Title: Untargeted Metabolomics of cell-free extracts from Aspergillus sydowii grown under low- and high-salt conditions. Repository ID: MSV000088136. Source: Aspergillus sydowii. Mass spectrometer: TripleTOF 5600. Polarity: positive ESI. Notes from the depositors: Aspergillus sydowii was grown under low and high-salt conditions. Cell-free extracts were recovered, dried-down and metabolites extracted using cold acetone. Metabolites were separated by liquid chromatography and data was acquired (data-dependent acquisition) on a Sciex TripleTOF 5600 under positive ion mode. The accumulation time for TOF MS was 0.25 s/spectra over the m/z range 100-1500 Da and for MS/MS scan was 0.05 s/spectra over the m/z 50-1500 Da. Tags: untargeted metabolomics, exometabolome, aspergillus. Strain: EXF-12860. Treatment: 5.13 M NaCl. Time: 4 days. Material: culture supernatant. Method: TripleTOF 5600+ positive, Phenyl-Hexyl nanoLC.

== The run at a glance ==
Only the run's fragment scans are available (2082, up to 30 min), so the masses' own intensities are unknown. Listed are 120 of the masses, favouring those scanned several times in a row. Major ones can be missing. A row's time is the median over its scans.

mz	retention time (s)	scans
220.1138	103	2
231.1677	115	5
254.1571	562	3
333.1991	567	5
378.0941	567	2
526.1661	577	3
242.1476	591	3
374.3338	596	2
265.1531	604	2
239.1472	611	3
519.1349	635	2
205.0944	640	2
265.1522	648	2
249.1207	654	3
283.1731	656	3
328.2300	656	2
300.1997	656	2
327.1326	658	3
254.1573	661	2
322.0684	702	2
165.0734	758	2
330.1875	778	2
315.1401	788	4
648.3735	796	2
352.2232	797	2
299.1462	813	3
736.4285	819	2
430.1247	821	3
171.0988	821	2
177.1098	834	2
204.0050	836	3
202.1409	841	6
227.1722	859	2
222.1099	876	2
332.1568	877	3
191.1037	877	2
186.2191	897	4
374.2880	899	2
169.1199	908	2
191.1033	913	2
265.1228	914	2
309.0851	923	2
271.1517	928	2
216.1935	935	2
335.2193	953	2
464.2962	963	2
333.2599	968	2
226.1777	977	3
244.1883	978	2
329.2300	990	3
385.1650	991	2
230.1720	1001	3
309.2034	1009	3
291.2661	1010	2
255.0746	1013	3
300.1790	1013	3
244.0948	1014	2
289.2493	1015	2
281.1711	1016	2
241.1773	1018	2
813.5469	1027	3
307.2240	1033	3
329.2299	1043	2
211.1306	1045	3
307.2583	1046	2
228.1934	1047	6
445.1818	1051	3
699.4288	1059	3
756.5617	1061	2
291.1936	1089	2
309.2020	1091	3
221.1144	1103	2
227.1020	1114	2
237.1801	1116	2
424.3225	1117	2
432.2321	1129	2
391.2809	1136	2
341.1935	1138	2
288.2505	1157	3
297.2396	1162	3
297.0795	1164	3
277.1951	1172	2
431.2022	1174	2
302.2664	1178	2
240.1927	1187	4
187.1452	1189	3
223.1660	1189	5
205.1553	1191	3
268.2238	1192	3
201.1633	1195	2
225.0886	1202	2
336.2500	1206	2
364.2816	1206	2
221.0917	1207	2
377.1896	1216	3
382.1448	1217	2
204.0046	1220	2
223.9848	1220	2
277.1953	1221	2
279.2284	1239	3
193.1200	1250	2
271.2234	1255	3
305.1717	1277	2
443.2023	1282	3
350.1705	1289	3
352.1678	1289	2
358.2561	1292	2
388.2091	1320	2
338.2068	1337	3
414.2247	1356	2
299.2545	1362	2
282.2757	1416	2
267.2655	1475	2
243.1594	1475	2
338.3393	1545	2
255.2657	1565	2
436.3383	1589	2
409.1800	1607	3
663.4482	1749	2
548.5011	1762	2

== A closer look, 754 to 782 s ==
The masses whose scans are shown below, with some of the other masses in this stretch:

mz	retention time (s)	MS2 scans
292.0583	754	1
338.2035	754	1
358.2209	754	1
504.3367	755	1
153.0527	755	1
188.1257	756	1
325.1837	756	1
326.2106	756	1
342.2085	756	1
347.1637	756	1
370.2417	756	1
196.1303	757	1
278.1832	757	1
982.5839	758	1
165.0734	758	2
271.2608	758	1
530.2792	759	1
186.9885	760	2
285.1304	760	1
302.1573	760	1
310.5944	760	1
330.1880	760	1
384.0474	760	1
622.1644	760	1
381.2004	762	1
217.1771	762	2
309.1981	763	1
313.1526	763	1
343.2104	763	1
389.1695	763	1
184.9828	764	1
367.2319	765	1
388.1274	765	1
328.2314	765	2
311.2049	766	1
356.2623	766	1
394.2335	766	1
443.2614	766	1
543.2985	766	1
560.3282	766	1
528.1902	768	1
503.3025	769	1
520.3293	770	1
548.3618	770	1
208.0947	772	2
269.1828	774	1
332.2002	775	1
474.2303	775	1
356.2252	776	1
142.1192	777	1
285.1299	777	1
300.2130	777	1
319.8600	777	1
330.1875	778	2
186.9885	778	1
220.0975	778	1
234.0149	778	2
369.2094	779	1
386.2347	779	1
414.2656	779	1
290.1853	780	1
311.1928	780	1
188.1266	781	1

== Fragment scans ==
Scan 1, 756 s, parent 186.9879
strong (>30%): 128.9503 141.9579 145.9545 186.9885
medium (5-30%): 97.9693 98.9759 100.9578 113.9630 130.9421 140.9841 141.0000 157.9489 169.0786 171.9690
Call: Likely inorganic or metal-containing ion.

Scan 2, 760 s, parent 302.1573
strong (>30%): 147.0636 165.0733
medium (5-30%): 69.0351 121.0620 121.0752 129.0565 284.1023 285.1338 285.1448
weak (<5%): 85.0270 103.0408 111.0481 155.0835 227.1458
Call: The ion is C14H24NO6+. This ion alone may not settle the call. Some main peaks are unassigned, so the spectrum may be mixed.

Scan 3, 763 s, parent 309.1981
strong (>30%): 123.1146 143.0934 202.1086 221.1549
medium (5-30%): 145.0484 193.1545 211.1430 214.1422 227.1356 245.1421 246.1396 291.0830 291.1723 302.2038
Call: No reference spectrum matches. Formula: undetermined.

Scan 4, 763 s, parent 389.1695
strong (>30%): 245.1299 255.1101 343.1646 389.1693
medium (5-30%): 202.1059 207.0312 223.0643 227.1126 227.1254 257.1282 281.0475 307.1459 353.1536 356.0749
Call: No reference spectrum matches. Formula: undetermined. Precursor loses CH2O2 to 343.1646, C5H8O4 to 257.1282.

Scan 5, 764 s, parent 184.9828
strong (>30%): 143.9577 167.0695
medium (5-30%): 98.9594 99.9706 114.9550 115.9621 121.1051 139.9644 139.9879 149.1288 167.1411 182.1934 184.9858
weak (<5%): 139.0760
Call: Likely inorganic or metal-containing ion.

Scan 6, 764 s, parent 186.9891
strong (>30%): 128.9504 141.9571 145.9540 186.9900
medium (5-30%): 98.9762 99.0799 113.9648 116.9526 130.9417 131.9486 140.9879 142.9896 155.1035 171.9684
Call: Likely inorganic or metal-containing ion.

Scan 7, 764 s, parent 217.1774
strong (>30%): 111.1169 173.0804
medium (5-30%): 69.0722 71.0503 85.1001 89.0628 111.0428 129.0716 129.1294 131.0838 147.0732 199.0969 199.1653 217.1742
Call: Ion formula probably C12H25O3+. This ion alone may not settle the call.

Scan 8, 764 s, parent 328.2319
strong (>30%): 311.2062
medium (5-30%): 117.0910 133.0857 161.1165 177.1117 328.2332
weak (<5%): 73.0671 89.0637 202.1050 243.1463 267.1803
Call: [M+NH4]+ of C14H30O7; best candidate, uncertain: CCOCCOCCOCCOCCOCCOCCO. Class: Organooxygen compounds. A better scan would help confirm this.
Annotated peaks:
- 117.0910 C6H13O2+
- 133.0857 C6H13O3+
- 161.1165 C8H17O3+
- 177.1117 C8H17O4+
- 311.2062 C14H31O7+ loss of NH3
- 328.2332 C14H34NO7+ (precursor)
Ranked candidates for C14H30O7 [M+NH4]+:
- CCOCCOCCOCCOCCOCCOCCO (0.67)
- other (0.33)

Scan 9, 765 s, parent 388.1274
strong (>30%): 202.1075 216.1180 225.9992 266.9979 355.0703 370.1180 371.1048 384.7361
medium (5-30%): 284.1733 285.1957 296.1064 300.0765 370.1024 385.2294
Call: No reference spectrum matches. Formula: undetermined. Precursor loses NH3 to 371.1048, H2O to 370.1180.

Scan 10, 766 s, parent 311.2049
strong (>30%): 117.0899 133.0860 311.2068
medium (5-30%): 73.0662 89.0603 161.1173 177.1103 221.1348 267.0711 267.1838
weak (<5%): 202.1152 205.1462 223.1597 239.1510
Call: Comes out with scan 8, and together they fit one molecule, C14H30O7, as [M+NH4]+ there and [M+H]+ here. So this ion is probably C14H31O7+.
Annotated peaks:
- 89.0603 C4H9O2+
- 117.0899 C6H13O2+ loss of C8H18O5
- 133.0860 C6H13O3+ loss of C8H18O4
- 161.1173 C8H17O3+ loss of C6H14O4
- 311.2068 C14H31O7+ (precursor)

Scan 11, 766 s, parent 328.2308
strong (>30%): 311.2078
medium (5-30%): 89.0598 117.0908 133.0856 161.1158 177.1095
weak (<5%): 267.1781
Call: [M+NH4]+ of C14H30O7; best candidate, uncertain: CCOCCOCCOCCOCCOCCOCCO. Class: Organooxygen compounds.
Annotated peaks:
- 89.0598 C4H9O2+
- 117.0908 C6H13O2+
- 133.0856 C6H13O3+
- 161.1158 C8H17O3+
- 311.2078 C14H31O7+ loss of NH3
Ranked candidates for C14H30O7 [M+NH4]+:
- CCOCCOCCOCCOCCOCCOCCO (0.70)
- other (0.30)

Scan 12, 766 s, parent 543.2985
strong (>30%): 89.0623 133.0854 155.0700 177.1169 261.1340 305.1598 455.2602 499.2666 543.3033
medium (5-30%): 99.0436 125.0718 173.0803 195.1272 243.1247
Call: Ion formula probably C24H47O13+. A better scan would help confirm this.

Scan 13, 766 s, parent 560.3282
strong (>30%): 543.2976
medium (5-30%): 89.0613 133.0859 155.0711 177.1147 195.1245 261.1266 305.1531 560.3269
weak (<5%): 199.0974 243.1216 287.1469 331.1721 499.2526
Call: Ion formula probably C24H50NO13+.
Annotated peaks:
- 133.0859 C6H13O3+
- 177.1147 C11H15NO+•
- 199.0974 C10H15O4+
- 243.1216 C12H19O5+
- 261.1266 C19H17O+
- 287.1469 C14H23O6+
- 305.1531 C21H21O2+
- 543.2976 C24H47O13+ loss of NH3
- 560.3269 C24H50NO13+ (precursor)

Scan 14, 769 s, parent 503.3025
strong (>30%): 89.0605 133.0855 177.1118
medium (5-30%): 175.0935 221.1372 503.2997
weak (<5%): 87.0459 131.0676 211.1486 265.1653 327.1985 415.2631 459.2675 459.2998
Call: Neutral formula C22H46O12 ([M+H]+); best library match undecaethylene glycol, SMILES OCCOCCOCCOCCOCCOCCOCCOCCOCCOCCOCCO. Belongs to Organooxygen compounds.
Annotated peaks:
- 89.0605 C4H9O2+ from *CCOCCO
- 133.0855 C6H13O3+ from *CCOCCOCCO
- 177.1118 C8H17O4+ from *CCOCCOCCOCCO
- 221.1372 C10H21O5+ from *CCOCCOCCOCCOCCO
- 265.1653 C12H25O6+ from *CCOCCOCCOCCOCCOCCO
- 503.2997 C22H47O12+ (precursor)

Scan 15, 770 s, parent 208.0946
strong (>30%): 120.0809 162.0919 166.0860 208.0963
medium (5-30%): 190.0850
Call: C11H13NO3, seen as [M+H]+; assigned to N-acetylphenylalanine, CC(=O)NC(Cc1ccccc1)C(=O)O. Class: Carboxylic acids and derivatives.
Annotated peaks:
- 120.0809 C8H10N+ phenylalanine immonium
- 162.0919 C10H12NO+ loss of CH2O2
- 166.0860 C9H12NO2+ loss of C2H2O
- 190.0850 C11H12NO2+ loss of H2O
- 208.0963 C11H14NO3+ (precursor)
Ranked candidates for C11H13NO3 [M+H]+:
- N-acetylphenylalanine, CC(=O)NC(Cc1ccccc1)C(=O)O (0.92)
- other (0.08)

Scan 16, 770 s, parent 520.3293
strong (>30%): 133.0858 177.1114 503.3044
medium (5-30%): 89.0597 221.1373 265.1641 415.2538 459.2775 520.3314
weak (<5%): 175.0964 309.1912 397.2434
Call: Appears at about the same time as scan 14, and the two masses fit one molecule, C22H46O12, as [M+H]+ there and [M+NH4]+ here. Likely undecaethylene glycol, OCCOCCOCCOCCOCCOCCOCCOCCOCCOCCOCCO (C22H46O12, [M+NH4]+). Class: Organooxygen compounds.
Annotated peaks:
- 89.0597 C4H9O2+ from *CCOCCO
- 133.0858 C6H13O3+ from *CCOCCOCCO
- 177.1114 C8H17O4+ from *CCOCCOCCOCCO
- 221.1373 C10H21O5+ from *CCOCCOCCOCCOCCO
- 265.1641 C12H25O6+ from *CCOCCOCCOCCOCCOCCO
- 415.2538 C18H39O10+ from *OCCOCCOCCOCCOCCOCCOCCOCCOCCO
- 459.2775 C20H43O11+ from *OCCOCCOCCOCCOCCOCCOCCOCCOCCOCCO
- 503.3044 C22H47O12+ loss of NH3
- 520.3314 C22H50NO12+ (precursor)
Ranked candidates for C22H46O12 [M+NH4]+:
- undecaethylene glycol, OCCOCCOCCOCCOCCOCCOCCOCCOCCOCCOCCO (0.85)
- other (0.15)

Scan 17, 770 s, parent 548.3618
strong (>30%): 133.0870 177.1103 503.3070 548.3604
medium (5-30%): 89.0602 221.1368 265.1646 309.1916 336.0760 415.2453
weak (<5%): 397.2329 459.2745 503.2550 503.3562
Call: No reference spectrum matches. Formula: undetermined. Precursor loses C2H7N to 503.3070. Small ions: 89.0602 C4H9O2+.

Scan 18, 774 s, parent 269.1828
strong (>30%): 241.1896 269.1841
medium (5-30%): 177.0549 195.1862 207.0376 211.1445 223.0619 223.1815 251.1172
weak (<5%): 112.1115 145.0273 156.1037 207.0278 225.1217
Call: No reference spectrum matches. Tentative formulas, best first: C14H25N2O3+, score 0.27. Precursor loses CO to 241.1896.

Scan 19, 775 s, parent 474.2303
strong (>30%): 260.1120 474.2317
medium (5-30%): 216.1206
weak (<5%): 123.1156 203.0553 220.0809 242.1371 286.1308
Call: Ion formula probably C22H36NO10+.
Annotated peaks:
- 123.1156 C9H15+
- 203.0553 C8H11O6+
- 260.1120 C11H18NO6+
- 474.2317 C22H36NO10+ (precursor)

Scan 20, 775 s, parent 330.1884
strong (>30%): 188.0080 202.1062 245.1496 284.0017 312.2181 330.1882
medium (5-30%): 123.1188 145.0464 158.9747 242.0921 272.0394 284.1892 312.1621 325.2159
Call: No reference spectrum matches. Formula: undetermined.

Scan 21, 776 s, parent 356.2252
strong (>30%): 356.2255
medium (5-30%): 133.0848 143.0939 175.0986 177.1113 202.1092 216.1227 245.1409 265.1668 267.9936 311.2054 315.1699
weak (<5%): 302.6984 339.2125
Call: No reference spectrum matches. Formula: undetermined. Precursor loses CH3NO to 311.2054.

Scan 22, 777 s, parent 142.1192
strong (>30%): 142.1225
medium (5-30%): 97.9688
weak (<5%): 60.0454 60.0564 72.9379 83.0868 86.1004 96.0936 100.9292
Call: Ion formula probably C8H16NO+.

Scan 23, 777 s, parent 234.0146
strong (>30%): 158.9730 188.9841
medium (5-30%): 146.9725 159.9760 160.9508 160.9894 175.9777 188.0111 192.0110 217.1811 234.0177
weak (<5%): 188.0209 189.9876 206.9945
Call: Likely inorganic or metal-containing ion.

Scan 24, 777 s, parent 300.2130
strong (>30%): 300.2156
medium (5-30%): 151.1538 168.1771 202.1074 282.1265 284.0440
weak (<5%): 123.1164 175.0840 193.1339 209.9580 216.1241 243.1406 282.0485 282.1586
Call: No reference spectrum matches. Formula: undetermined.

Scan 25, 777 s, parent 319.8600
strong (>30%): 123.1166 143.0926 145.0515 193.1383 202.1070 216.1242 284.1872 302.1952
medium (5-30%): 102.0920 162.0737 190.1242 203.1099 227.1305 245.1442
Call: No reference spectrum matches. Formula: undetermined. Small ions: 102.0920 C5H12NO+.

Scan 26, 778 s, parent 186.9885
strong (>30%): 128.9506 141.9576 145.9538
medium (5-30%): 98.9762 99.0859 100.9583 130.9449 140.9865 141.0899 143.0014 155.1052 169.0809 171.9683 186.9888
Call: Likely inorganic or metal-containing ion.

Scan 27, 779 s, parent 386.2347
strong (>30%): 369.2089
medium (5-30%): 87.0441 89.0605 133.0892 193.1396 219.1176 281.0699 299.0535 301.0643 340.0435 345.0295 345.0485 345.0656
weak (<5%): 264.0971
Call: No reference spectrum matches. Tentative formulas, best first: C16H36NO9+, score 0.29. Precursor loses NH3 to 369.2089. Small ions: 89.0605 C4H9O2+, 87.0441 C4H7O2+.

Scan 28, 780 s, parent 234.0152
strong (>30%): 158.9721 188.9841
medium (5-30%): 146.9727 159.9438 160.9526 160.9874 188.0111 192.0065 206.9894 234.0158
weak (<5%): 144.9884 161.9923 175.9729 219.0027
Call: Likely inorganic or metal-containing ion.

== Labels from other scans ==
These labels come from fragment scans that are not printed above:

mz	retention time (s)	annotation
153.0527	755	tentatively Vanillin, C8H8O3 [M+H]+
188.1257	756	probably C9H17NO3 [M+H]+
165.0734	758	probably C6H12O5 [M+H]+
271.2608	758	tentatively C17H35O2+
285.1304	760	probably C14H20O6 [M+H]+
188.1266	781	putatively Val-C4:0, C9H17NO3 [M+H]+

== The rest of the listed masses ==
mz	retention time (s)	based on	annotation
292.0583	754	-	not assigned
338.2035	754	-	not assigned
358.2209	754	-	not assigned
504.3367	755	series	likely a PEG-type polymer or detergent, in a series 44.026 Da apart in neutral mass
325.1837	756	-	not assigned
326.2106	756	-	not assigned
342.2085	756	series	likely a PEG-type polymer or detergent, in a series 44.026 Da apart in neutral mass
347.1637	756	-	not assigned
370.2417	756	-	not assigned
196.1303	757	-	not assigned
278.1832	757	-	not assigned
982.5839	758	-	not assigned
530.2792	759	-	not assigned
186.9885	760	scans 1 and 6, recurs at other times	probably an inorganic or metal-containing ion (perhaps background, or a peak's tail)
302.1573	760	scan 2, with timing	probably [M+NH4]+ of the molecule that gives 285.1304 (C14H20O6)
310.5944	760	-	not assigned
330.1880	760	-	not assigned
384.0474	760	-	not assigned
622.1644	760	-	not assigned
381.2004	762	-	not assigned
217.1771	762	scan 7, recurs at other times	tentatively C12H25O3+ (perhaps background, or a peak's tail)
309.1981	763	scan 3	not assigned
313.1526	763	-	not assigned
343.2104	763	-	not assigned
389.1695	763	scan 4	not assigned
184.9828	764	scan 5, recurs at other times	probably an inorganic or metal-containing ion (perhaps background, or a peak's tail)
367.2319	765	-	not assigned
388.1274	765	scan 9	not assigned
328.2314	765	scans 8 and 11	tentatively CCOCCOCCOCCOCCOCCOCCO, C14H30O7 [M+NH4]+, usually a lab contaminant
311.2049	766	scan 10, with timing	probably [M+H]+ of the molecule that gives 328.2314 (tentatively CCOCCOCCOCCOCCOCCOCCO), usually a lab contaminant
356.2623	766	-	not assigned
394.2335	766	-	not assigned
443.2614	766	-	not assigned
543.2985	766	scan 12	tentatively C24H47O13+, in a PEG-type series, so probably a contaminant
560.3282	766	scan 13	tentatively C24H50NO13+
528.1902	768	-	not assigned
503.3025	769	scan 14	putatively undecaethylene glycol, C22H46O12 [M+H]+, usually a lab contaminant
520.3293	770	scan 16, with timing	probably [M+NH4]+ of the molecule that gives 503.3025 (putatively undecaethylene glycol), usually a lab contaminant
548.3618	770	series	likely a PEG-type polymer or detergent, in a series 44.026 Da apart in neutral mass
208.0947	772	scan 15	N-acetylphenylalanine, C11H13NO3 [M+H]+
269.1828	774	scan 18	not assigned
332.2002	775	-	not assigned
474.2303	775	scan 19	tentatively C22H36NO10+
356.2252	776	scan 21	not assigned
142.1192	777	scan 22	tentatively C8H16NO+
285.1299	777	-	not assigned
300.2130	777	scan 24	not assigned
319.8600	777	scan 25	not assigned
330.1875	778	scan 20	not assigned
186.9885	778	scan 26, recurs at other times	probably an inorganic or metal-containing ion (perhaps background, or a peak's tail)
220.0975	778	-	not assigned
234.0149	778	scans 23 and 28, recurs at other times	probably an inorganic or metal-containing ion (perhaps background, or a peak's tail)
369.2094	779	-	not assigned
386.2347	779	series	likely a PEG-type polymer or detergent, in a series 44.026 Da apart in neutral mass
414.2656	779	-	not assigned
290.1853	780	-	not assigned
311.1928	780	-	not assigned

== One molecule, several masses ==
- At 760 s, 2 masses probably come from one molecule, C14H20O6: 285.1304 [M+H]+ and 302.1573 [M+NH4]+.
- At 765 s, 2 masses probably come from one molecule, tentatively CCOCCOCCOCCOCCOCCOCCO (C14H30O7), usually a lab contaminant: 328.2314 [M+NH4]+ and 311.2049 [M+H]+.
- At 769 s, 2 masses probably come from one molecule, putatively undecaethylene glycol (C22H46O12), usually a lab contaminant: 503.3025 [M+H]+ and 520.3293 [M+NH4]+.